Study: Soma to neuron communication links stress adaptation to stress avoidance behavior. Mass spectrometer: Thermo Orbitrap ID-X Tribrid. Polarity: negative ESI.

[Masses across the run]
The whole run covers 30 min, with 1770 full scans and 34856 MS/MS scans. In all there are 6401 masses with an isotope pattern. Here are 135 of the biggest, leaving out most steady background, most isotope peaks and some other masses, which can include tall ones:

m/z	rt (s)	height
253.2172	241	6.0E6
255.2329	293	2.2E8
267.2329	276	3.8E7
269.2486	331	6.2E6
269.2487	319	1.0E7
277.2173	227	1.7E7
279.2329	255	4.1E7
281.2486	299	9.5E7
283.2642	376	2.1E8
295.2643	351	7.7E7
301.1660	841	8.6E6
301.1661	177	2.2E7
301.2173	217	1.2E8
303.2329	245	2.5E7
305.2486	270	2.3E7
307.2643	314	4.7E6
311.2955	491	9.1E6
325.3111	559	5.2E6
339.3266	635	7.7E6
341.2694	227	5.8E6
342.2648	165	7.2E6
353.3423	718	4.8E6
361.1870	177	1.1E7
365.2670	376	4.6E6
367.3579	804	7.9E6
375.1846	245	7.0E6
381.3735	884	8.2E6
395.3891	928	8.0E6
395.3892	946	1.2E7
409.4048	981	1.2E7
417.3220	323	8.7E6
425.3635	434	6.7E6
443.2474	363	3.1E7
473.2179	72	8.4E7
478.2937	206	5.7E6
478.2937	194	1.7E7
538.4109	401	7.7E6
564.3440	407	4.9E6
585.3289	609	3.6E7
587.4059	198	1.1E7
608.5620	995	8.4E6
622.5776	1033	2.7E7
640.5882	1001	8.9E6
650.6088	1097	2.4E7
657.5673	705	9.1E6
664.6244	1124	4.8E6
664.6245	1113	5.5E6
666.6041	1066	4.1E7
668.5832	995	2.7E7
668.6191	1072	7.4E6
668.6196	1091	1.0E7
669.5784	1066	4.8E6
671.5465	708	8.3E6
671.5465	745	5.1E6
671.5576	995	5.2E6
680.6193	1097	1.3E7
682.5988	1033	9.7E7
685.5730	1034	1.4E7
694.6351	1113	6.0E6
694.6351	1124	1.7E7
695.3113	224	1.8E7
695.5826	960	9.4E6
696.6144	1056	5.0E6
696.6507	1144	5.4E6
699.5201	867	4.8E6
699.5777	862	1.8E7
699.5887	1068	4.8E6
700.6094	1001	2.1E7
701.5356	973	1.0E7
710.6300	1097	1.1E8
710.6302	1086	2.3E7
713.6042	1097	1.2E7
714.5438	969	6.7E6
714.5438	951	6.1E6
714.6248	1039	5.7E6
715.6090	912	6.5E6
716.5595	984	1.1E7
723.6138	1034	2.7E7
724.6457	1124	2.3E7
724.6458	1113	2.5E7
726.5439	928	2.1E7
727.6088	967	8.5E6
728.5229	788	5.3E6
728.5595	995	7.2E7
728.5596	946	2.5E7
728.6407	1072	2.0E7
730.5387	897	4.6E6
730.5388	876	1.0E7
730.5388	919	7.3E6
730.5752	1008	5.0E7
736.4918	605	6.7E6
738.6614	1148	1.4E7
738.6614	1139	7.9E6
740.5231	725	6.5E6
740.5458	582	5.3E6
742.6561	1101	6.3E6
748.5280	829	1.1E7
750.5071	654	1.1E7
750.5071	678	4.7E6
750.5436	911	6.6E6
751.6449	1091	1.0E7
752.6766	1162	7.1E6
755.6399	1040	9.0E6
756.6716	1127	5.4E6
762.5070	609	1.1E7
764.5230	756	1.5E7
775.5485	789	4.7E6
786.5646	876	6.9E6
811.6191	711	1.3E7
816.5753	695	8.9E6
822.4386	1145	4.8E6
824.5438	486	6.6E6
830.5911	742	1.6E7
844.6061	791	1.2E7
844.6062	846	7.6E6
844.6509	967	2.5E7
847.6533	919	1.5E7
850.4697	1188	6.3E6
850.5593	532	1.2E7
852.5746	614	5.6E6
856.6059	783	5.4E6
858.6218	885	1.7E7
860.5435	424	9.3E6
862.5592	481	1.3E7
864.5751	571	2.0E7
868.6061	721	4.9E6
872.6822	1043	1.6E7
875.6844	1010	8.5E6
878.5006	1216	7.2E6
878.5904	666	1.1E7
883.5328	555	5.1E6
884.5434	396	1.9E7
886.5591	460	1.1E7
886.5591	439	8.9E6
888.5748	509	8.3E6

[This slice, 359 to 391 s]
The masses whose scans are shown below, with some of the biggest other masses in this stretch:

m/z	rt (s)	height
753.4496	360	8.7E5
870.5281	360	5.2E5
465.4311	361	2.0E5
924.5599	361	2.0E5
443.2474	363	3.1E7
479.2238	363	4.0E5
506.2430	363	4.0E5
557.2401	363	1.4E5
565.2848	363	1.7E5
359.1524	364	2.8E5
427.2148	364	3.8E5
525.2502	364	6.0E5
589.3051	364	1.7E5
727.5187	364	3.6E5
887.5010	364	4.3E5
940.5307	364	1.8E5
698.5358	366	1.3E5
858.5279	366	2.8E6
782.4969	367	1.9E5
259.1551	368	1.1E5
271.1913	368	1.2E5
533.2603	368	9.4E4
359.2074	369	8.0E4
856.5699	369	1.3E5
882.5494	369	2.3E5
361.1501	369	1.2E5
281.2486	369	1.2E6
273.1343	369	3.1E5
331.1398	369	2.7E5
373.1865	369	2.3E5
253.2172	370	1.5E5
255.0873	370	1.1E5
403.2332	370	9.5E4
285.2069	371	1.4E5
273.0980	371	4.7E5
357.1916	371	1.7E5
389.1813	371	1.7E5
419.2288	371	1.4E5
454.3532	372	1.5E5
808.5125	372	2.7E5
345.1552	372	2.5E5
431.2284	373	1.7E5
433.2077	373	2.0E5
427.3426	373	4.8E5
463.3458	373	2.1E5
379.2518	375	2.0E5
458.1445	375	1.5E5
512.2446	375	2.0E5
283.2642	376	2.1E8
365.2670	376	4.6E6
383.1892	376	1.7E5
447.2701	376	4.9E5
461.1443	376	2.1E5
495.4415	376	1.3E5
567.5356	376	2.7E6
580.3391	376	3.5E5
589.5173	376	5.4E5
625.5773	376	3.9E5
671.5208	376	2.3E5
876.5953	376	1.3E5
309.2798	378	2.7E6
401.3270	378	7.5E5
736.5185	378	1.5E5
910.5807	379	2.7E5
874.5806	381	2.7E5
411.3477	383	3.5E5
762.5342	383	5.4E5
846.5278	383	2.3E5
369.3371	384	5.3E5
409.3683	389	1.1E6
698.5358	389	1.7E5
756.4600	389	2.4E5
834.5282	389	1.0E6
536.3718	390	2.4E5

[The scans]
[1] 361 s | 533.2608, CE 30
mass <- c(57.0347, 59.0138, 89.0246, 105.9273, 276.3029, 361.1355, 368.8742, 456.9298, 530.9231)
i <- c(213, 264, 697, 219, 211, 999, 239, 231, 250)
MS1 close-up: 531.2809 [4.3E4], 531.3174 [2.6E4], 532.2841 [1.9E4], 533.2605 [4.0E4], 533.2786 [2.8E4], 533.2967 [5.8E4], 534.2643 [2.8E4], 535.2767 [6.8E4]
Formula: undetermined. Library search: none. The spectrum may be mixed.

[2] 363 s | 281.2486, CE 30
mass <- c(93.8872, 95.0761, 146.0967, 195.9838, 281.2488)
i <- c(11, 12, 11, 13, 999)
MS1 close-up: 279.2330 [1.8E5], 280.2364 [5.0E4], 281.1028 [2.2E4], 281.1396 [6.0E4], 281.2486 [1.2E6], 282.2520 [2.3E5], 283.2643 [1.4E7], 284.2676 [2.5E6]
Composition C18H33O2-; not identified further. May be an in-source fragment.

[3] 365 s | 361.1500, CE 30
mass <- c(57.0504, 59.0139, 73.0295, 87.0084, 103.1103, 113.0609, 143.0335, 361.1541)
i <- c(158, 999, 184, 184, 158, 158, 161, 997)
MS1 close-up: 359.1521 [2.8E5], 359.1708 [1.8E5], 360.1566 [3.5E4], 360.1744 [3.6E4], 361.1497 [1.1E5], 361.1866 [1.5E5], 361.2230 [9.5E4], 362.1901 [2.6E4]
Tentative formulas, best first: C16H25O9-, score 0.83. Under C16H25O9-: assigned ions: 113.0609 C6H9O2-, 87.0084 C3H3O3-, 73.0295 C3H5O2-, 59.0139 C2H3O2-. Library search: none. The spectrum may be mixed.

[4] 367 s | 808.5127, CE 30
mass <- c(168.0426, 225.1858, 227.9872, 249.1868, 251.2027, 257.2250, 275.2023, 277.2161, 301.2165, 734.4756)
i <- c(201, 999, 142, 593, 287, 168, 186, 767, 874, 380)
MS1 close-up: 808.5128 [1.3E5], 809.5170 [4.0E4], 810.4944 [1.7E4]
Lipid: PC 34:6 (C42H72NO8P, [M+CH3COO]-). Only the total of carbons and double bonds is known.
Assigned peaks:
  168.0426: C4H11NO4P-
  225.1858: C14H25O2-
  249.1868: C16H25O2-
  275.2023: C18H27O2-
  301.2165: C20H29O2-
  734.4756: C41H69NO8P- loss of C3H6O2

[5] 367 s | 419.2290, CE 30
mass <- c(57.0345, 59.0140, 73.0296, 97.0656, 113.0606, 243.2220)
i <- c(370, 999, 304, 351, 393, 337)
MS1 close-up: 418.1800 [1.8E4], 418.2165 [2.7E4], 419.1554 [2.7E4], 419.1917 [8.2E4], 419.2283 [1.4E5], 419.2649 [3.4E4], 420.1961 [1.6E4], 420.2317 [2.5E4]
Composition C20H35O9-; not identified further.
Assigned peaks:
  57.0345: C3H5O-
  59.0140: C2H3O2-
  73.0296: C3H5O2-
  97.0656: C6H9O-
  113.0606: C6H9O2-

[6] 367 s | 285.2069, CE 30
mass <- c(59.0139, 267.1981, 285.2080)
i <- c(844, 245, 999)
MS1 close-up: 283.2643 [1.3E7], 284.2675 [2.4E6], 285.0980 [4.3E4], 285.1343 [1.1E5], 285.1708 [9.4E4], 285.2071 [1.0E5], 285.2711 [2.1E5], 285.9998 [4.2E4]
Composition C16H29O4-; not identified further.
Assigned peaks:
  59.0139: C2H3O2-
  285.2080: C16H29O4- precursor

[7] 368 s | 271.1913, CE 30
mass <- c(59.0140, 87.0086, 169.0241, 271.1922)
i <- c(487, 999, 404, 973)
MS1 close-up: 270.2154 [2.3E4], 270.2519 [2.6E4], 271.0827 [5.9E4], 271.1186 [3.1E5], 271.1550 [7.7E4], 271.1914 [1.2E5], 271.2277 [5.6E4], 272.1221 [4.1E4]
Composition C15H27O4-; not identified further.
Assigned peaks:
  59.0140: C2H3O2-
  87.0086: C3H3O3- loss of C12H24O
  271.1922: C15H27O4- precursor

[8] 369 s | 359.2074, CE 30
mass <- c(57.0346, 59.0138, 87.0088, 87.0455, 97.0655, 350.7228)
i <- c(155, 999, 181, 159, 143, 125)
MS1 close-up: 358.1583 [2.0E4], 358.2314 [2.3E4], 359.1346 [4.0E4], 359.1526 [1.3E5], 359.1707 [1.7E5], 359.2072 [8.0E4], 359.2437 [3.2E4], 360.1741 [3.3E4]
Composition C18H31O7-; not identified further.
Assigned peaks:
  57.0346: C3H5O-
  59.0138: C2H3O2-
  87.0088: C3H3O3-
  87.0455: C4H7O2-
  97.0655: C6H9O-

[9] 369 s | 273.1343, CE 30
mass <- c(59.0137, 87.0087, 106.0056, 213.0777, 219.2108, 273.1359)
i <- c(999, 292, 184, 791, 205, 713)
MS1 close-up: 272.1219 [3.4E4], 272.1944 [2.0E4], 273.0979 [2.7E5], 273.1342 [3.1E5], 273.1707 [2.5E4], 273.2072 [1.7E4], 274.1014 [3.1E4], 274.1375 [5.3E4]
Composition C13H21O6-; not identified further.
Assigned peaks:
  59.0137: C2H3O2-
  87.0087: C3H3O3- loss of C10H18O3
  213.0777: C10H13O5- loss of C3H8O
  273.1359: C13H21O6- precursor

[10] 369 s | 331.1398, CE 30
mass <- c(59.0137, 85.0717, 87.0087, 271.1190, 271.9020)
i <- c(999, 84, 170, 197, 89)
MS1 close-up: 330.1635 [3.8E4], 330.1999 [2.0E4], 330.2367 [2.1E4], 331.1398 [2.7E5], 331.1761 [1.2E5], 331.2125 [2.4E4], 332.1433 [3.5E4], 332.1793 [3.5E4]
Composition C15H23O8-; not identified further.
Assigned peaks:
  59.0137: C2H3O2-
  87.0087: C3H3O3-
  271.1190: C13H19O6- loss of C2H4O2

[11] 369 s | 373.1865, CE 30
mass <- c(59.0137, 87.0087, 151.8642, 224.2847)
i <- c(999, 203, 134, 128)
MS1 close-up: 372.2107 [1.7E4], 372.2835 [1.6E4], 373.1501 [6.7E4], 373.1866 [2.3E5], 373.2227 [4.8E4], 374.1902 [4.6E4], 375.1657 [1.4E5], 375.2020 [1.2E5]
Composition C18H29O8-; not identified further.
Assigned peaks:
  59.0137: C2H3O2-
  87.0087: C3H3O3-

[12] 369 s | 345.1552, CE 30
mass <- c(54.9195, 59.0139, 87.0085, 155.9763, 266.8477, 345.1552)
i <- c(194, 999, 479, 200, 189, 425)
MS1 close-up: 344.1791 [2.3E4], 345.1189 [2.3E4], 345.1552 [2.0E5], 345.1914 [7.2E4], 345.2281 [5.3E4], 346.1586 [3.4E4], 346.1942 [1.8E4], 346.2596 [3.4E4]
Composition C16H25O8-; not identified further.
Assigned peaks:
  59.0139: C2H3O2-
  87.0085: C3H3O3-
  345.1552: C16H25O8- precursor

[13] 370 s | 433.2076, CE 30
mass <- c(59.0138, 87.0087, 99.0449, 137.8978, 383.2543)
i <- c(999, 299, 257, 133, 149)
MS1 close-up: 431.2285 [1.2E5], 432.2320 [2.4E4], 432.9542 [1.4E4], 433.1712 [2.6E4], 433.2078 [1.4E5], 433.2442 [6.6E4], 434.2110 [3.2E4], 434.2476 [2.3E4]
Composition C20H33O10-; not identified further.
Assigned peaks:
  59.0138: C2H3O2-
  87.0087: C3H3O3-
  99.0449: C5H7O2-

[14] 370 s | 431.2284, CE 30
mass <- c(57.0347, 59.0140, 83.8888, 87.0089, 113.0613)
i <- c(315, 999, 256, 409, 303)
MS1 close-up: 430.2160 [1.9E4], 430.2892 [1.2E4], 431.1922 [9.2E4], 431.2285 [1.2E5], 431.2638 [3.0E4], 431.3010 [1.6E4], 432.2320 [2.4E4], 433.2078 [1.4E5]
Composition C21H35O9-; not identified further.
Assigned peaks:
  57.0347: C3H5O-
  59.0140: C2H3O2-
  87.0089: C3H3O3-
  113.0613: C6H9O2-

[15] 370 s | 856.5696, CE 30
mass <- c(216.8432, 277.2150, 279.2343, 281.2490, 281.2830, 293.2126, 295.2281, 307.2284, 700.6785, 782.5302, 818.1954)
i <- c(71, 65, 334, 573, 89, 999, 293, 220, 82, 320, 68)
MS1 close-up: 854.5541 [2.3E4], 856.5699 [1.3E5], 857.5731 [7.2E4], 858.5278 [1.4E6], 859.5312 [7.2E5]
[M+CH3COO]- of PC 36:4;O, C44H80NO9P.
Assigned peaks:
  281.2490: C18H33O2-
  293.2126: C18H29O3-
  295.2281: C18H31O3-
  307.2284: C19H31O3-

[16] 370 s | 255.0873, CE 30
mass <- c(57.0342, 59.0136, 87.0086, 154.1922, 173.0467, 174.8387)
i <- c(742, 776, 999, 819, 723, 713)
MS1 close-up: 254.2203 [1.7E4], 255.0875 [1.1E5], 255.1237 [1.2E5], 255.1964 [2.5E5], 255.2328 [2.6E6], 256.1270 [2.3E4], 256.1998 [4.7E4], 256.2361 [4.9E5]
Composition C12H15O6-; not identified further.
Assigned peaks:
  57.0342: C3H5O- loss of C9H10O5
  59.0136: C2H3O2- loss of C10H12O4
  87.0086: C3H3O3- loss of C9H12O3

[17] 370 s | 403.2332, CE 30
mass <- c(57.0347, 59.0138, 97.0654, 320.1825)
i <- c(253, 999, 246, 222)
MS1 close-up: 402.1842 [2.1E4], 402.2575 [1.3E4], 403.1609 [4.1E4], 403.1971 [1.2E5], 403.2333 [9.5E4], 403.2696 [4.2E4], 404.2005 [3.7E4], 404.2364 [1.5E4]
Composition C20H35O8-; not identified further.
Assigned peaks:
  57.0347: C3H5O-
  59.0138: C2H3O2-
  97.0654: C6H9O-

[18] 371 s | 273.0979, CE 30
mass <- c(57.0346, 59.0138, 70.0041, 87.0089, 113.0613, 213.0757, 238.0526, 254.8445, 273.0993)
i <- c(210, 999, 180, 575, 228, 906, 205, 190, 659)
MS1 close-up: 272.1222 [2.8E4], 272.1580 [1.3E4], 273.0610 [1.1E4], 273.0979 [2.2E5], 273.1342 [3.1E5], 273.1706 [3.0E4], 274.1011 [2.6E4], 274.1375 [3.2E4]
Composition C12H17O7-; not identified further.
Assigned peaks:
  57.0346: C3H5O-
  59.0138: C2H3O2-
  87.0089: C3H3O3- loss of C9H14O4
  113.0613: C6H9O2- loss of C6H8O5
  273.0993: C12H17O7- precursor

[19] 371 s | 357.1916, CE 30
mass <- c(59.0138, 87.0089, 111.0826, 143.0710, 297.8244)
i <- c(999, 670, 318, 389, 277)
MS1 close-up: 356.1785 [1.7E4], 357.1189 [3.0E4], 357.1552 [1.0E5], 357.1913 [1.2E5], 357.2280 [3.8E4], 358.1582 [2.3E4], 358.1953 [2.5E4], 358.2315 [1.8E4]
Composition C18H29O7-; not identified further.
Assigned peaks:
  59.0138: C2H3O2-
  87.0089: C3H3O3-
  143.0710: C7H11O3-

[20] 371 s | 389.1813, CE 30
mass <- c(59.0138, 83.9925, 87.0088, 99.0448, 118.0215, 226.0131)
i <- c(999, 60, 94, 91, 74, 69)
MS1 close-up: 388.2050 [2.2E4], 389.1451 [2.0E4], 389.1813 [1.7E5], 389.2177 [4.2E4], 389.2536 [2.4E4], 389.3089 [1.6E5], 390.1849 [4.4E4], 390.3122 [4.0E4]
Composition C18H29O9-; not identified further.
Assigned peaks:
  59.0138: C2H3O2-
  87.0088: C3H3O3-
  99.0448: C5H7O2-

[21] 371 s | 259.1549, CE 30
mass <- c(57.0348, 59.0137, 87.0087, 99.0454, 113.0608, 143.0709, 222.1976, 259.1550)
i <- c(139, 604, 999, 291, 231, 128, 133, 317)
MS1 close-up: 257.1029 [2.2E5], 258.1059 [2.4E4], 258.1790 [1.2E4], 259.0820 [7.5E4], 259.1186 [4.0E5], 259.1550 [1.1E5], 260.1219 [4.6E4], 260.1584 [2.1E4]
Composition C13H23O5-; not identified further.
Assigned peaks:
  57.0348: C3H5O-
  59.0137: C2H3O2-
  87.0087: C3H3O3- loss of C10H20O2
  99.0454: C5H7O2- loss of C8H16O3
  113.0608: C6H9O2- loss of C7H14O3
  143.0709: C7H11O3- loss of C6H12O2
  259.1550: C13H23O5- precursor

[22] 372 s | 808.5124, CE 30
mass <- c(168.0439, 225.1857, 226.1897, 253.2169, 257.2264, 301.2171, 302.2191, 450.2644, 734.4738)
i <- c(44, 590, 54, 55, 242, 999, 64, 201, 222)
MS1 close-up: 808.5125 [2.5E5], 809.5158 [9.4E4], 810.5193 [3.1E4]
phosphatidylcholine; PC 14:1_20:5; C42H72NO8P; [M+CH3COO]-.
Assigned peaks:
  168.0439: C4H11NO4P-
  225.1857: C14H25O2-
  253.2169: C16H29O2-
  301.2171: C20H29O2-

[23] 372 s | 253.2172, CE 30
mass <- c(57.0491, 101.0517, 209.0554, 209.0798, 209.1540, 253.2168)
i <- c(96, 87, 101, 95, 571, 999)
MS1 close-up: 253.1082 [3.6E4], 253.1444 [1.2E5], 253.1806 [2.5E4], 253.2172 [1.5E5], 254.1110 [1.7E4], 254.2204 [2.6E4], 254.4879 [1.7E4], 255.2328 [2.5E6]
Composition C16H29O2-; not identified further.
Assigned peaks:
  209.1540: C13H21O2- loss of C3H8
  253.2168: C16H29O2- precursor

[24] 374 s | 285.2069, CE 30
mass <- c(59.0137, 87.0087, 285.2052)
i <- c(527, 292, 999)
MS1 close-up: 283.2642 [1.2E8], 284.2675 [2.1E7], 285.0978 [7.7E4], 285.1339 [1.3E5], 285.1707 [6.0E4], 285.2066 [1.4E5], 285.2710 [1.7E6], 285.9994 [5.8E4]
Composition C16H29O4-; not identified further.
Assigned peaks:
  59.0137: C2H3O2-
  87.0087: C3H3O3- loss of C13H26O
  285.2052: C16H29O4- precursor

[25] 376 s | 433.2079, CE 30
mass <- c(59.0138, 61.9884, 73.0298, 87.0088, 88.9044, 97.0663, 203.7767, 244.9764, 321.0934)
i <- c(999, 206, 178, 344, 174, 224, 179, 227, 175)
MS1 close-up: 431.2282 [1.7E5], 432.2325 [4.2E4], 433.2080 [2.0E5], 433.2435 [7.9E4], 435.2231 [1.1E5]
Composition C20H33O10-; not identified further. This scan alone may not settle the call.
Assigned peaks:
  59.0138: C2H3O2-
  73.0298: C3H5O2-
  87.0088: C3H3O3-
  97.0663: C6H9O-

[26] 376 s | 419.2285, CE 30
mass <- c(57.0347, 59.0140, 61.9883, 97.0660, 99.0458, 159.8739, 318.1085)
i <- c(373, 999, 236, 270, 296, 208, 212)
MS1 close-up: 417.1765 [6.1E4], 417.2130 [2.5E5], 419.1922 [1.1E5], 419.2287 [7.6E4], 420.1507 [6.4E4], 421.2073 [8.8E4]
Composition C20H35O9-; not identified further. This scan alone may not settle the call. The spectrum may be mixed.
Assigned peaks:
  57.0347: C3H5O-
  59.0140: C2H3O2-
  97.0660: C6H9O-
  99.0458: C5H7O2-

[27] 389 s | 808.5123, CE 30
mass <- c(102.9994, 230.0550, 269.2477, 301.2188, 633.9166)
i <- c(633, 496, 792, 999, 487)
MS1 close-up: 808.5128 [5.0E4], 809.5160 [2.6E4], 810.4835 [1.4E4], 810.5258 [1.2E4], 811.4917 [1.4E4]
Best ion formula, uncertain: C44H75NO10P-. This scan alone may not settle the call.

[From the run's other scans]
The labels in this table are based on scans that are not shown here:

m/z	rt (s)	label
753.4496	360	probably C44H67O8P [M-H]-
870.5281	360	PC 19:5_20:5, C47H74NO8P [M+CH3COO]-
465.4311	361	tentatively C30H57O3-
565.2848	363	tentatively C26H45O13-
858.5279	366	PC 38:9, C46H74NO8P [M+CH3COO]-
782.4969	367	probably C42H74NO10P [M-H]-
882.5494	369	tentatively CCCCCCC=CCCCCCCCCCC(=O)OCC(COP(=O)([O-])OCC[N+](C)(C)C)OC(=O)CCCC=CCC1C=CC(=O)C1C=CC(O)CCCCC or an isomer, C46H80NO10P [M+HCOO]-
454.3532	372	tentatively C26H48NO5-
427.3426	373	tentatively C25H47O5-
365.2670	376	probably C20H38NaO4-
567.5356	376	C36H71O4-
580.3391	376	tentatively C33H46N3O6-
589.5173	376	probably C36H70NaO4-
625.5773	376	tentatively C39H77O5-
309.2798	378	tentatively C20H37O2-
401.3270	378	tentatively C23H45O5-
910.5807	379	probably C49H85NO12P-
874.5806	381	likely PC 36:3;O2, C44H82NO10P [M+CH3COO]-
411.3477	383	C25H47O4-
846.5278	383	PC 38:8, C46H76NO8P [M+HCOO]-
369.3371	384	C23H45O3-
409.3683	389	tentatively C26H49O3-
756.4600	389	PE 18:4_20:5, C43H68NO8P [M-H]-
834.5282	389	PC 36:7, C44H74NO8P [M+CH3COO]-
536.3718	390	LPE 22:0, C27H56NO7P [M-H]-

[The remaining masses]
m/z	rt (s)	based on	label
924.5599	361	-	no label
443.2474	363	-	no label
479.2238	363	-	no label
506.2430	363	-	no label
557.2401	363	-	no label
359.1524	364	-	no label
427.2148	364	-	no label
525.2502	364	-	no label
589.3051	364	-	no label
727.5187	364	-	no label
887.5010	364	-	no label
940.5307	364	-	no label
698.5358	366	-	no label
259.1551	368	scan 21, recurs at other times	C13H23O5- (perhaps background, or a peak's tail)
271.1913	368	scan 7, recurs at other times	C15H27O4- (perhaps background, or a peak's tail)
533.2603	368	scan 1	no label
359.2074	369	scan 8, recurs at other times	C18H31O7- (perhaps background, or a peak's tail)
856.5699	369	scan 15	PC 36:4;O, C44H80NO9P [M+CH3COO]-
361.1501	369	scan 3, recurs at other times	no label (perhaps background, or a peak's tail)
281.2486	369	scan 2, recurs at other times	probably C18H33O2- (perhaps background, or a peak's tail)
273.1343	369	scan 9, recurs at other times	C13H21O6- (perhaps background, or a peak's tail)
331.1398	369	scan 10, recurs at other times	C15H23O8- (perhaps background, or a peak's tail)
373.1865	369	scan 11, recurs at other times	C18H29O8- (perhaps background, or a peak's tail)
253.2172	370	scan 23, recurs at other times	C16H29O2- (perhaps background, or a peak's tail)
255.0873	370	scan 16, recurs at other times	C12H15O6- (perhaps background, or a peak's tail)
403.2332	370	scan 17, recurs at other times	C20H35O8- (perhaps background, or a peak's tail)
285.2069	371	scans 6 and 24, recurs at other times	C16H29O4- (perhaps background, or a peak's tail)
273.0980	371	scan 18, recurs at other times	C12H17O7- (perhaps background, or a peak's tail)
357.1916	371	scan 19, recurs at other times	C18H29O7- (perhaps background, or a peak's tail)
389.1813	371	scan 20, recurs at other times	C18H29O9- (perhaps background, or a peak's tail)
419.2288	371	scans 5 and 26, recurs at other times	C20H35O9- (perhaps background, or a peak's tail)
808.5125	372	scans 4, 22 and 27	PC 34:6, C42H72NO8P [M+CH3COO]-
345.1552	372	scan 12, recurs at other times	C16H25O8- (perhaps background, or a peak's tail)
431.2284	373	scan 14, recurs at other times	C21H35O9- (perhaps background, or a peak's tail)
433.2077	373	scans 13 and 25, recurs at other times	C20H33O10- (perhaps background, or a peak's tail)
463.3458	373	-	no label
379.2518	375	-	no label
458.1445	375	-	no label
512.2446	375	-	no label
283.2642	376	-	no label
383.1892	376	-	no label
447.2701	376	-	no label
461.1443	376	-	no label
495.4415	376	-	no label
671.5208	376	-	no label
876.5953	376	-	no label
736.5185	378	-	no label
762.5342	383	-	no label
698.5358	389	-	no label